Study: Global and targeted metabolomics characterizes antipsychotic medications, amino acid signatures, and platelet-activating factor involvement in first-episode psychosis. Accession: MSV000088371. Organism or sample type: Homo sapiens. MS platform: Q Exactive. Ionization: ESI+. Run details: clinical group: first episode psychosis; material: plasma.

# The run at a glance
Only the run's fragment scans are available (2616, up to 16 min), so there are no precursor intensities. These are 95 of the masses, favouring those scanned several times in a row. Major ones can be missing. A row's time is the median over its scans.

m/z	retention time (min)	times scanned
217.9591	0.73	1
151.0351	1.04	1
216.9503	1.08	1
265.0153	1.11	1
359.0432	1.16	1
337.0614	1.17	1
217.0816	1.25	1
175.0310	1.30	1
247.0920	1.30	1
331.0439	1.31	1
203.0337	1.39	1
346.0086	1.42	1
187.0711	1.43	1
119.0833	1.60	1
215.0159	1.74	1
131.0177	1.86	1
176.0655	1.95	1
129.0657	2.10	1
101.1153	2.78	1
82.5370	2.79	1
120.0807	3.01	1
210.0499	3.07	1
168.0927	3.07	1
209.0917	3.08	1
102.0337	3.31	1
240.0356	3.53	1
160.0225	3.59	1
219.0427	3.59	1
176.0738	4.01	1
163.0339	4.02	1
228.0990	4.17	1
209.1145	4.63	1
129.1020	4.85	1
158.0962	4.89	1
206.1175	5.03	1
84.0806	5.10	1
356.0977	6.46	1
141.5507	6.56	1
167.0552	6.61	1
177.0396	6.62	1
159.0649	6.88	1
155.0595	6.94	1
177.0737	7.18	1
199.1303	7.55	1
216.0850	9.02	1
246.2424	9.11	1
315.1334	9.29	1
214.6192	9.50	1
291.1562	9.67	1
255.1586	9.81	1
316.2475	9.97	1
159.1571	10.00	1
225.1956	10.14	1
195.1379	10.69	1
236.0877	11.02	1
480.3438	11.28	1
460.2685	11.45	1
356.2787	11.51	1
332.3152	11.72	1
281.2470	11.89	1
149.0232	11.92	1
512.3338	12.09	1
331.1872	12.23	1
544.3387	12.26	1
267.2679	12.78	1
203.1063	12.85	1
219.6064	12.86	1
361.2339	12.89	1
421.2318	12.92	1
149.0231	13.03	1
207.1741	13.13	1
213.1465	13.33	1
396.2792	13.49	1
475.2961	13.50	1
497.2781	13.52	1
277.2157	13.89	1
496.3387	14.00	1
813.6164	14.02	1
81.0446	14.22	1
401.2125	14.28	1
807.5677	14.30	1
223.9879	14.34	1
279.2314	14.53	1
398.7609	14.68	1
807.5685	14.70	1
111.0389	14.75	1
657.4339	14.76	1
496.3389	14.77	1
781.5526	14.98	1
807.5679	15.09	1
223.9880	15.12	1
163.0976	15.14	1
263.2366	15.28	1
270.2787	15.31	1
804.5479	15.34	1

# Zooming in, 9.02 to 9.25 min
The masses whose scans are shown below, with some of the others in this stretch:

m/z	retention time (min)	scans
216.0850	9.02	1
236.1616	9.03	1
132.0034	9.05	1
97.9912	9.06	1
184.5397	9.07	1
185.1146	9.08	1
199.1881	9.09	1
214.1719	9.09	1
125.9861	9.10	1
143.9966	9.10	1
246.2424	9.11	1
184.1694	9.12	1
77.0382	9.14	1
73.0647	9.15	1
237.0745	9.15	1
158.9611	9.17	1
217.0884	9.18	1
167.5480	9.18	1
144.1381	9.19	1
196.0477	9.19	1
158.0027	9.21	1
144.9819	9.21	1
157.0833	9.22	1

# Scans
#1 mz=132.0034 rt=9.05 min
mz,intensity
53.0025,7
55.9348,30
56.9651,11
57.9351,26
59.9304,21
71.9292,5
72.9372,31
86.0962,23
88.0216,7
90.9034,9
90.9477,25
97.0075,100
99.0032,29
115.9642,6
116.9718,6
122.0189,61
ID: Likely inorganic or metal-containing ion. A better scan would help confirm this. Estimated probability 0.78.

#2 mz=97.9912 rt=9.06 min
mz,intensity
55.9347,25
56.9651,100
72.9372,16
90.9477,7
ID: Likely inorganic or metal-containing ion. Estimated probability 0.80.

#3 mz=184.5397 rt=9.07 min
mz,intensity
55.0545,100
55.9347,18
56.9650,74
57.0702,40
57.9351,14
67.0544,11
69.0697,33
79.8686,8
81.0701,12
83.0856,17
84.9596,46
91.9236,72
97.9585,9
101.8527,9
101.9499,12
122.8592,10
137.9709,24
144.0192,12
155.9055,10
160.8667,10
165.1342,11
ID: Unassigned.

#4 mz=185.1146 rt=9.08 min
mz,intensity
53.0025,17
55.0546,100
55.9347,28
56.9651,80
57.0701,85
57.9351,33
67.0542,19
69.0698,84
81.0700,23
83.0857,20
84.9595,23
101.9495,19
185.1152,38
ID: By mass alone: 57.0701 C4H9+. Tentative formulas, best first: C8H18NaO3+, score 0.09.

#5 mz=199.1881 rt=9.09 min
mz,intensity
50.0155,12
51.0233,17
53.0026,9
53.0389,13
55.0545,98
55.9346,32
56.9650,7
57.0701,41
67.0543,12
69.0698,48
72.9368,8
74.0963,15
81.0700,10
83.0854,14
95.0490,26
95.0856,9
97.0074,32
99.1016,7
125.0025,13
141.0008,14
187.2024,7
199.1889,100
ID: Likely formula C12H23NO ([M+H]+, ion C12H24NO+). What was isolated is the M+1 isotope of that ion. Estimated probability 0.86.

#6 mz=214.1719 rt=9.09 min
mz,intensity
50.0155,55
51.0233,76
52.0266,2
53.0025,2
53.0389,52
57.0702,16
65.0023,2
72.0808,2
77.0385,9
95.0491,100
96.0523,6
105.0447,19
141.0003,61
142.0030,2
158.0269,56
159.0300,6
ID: Not annotated.

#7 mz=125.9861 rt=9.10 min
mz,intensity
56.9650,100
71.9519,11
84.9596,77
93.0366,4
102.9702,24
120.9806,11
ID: Likely inorganic or metal-containing ion. Estimated probability 0.80.

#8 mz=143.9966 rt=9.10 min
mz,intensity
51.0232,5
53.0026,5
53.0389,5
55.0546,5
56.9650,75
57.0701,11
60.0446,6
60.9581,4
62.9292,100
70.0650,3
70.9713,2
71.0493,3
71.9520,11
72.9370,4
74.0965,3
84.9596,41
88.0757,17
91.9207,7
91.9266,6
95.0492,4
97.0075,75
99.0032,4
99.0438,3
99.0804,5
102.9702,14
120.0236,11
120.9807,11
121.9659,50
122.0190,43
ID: Likely inorganic or metal-containing ion. A better scan would help confirm this. Estimated probability 0.78.

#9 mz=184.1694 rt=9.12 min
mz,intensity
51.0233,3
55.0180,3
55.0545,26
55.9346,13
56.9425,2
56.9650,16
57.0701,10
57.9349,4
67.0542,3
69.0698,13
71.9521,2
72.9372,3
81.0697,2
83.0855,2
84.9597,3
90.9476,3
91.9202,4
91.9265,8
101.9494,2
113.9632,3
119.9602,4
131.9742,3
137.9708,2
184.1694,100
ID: Best ion formula, uncertain: C11H22NO+.

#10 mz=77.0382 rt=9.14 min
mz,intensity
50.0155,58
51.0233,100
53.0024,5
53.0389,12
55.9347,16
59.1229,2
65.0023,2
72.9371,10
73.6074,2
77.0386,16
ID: Best ion formula, uncertain: C6H5+. Estimated probability 0.67.
Fragment ions:
- 77.0386 = C6H5+ (precursor)
- 51.0233 = C4H3+
- 50.0155 = C4H2+•

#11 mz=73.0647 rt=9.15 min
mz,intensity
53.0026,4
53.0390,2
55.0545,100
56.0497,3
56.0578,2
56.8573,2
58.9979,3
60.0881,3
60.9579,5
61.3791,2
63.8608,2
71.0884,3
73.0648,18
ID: Likely formula C4H8O ([M+H]+, ion C4H9O+). Estimated probability 0.95.
Chance of each structure for C4H8O [M+H]+:
- Tetrahydrofuran, C1CCOC1 34%
- Butanone, CCC(C)=O 8%
- 2-methylpropanal, CC(C)C=O 6%
- Cyclobutanol, OC1CCC1 3%
- something else 49%
Fragment ions:
- 73.0648 = C4H9O+ (precursor)
- 55.0545 = C4H7+

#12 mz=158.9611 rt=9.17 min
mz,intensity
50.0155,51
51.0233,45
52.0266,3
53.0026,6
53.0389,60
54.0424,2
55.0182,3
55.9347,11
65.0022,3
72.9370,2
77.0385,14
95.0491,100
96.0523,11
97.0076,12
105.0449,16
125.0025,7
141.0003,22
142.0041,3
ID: Unknown.

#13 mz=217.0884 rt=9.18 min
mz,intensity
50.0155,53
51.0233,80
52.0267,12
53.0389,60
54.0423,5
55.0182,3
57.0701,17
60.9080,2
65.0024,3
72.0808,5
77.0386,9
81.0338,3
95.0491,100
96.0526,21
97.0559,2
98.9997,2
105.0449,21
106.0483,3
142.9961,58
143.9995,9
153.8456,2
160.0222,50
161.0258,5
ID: By mass alone: 95.0491 C6H7O+, 57.0701 C4H9+, 53.0389 C4H5+, 51.0233 C4H3+. Tentative formulas, best first: C10H17O3S+, score 0.12.

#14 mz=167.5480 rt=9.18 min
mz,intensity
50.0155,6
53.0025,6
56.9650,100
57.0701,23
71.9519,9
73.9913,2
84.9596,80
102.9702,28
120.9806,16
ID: Likely inorganic or metal-containing ion. Estimated probability 0.80.

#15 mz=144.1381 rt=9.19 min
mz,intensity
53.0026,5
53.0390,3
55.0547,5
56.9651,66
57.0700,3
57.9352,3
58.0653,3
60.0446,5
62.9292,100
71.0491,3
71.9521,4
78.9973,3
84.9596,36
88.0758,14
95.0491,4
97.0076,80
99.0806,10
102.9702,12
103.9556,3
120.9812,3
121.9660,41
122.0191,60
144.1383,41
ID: Likely formula C8H17NO ([M+H]+, ion C8H18NO+). Much of the strong signal is not assigned to this ion.

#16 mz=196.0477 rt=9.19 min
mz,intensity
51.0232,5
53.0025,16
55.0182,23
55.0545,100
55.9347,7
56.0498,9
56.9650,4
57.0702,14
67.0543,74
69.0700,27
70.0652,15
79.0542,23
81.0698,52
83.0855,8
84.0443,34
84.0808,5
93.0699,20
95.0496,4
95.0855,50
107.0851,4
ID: By mass alone: 84.0443 C4H6NO+, 56.0498 C3H6N+, 55.0182 C3H3O+. Possible markers: 84.0443 (glutamate or glutamine fragment).

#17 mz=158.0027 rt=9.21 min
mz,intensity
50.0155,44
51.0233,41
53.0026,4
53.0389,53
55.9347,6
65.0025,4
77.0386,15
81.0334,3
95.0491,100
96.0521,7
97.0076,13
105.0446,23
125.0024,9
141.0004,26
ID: By mass alone: 51.0233 C4H3+.

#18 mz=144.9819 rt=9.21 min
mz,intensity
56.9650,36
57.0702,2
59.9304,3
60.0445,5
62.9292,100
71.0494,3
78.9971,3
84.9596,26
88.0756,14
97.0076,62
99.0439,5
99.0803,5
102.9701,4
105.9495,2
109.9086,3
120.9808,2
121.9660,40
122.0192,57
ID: Likely inorganic or metal-containing ion. A better scan would help confirm this. Estimated probability 0.78.

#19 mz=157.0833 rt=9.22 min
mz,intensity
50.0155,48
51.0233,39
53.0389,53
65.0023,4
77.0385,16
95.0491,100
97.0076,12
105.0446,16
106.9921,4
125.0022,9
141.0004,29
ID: Best ion formula, uncertain: C6H14NaO3+. The call may need more than this one scan.

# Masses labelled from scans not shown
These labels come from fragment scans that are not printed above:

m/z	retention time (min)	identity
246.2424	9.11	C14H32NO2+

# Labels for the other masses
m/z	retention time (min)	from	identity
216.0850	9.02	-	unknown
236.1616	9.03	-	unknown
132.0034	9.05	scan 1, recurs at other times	probably an inorganic or metal-containing ion (perhaps background, or a peak's tail)
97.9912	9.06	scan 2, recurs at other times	probably an inorganic or metal-containing ion (perhaps background, or a peak's tail)
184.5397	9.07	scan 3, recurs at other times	unknown (perhaps background, or a peak's tail)
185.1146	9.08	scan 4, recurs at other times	unknown (perhaps background, or a peak's tail)
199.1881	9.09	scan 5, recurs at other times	perhaps an isotope peak of C12H24NO+ (perhaps background, or a peak's tail)
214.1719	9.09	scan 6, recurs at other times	unknown (perhaps background, or a peak's tail)
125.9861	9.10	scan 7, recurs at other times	probably an inorganic or metal-containing ion (perhaps background, or a peak's tail)
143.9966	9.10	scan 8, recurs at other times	probably an inorganic or metal-containing ion (perhaps background, or a peak's tail)
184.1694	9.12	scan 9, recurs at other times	tentatively C11H22NO+ (perhaps background, or a peak's tail)
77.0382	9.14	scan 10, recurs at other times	tentatively C6H5+ (perhaps background, or a peak's tail)
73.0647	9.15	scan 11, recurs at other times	probably C4H8O [M+H]+ (perhaps background, or a peak's tail)
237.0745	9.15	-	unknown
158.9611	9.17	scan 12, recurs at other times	unknown (perhaps background, or a peak's tail)
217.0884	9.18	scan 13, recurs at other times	unknown (perhaps background, or a peak's tail)
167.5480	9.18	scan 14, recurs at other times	probably an inorganic or metal-containing ion (perhaps background, or a peak's tail)
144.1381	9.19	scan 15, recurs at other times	probably C8H17NO [M+H]+ (the spectrum may be mixed) (perhaps background, or a peak's tail)
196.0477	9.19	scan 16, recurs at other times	unknown (perhaps background, or a peak's tail)
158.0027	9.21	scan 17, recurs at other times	unknown (perhaps background, or a peak's tail)
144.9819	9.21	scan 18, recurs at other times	probably an inorganic or metal-containing ion (perhaps background, or a peak's tail)
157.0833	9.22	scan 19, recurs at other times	tentatively C6H14NaO3+ (perhaps background, or a peak's tail)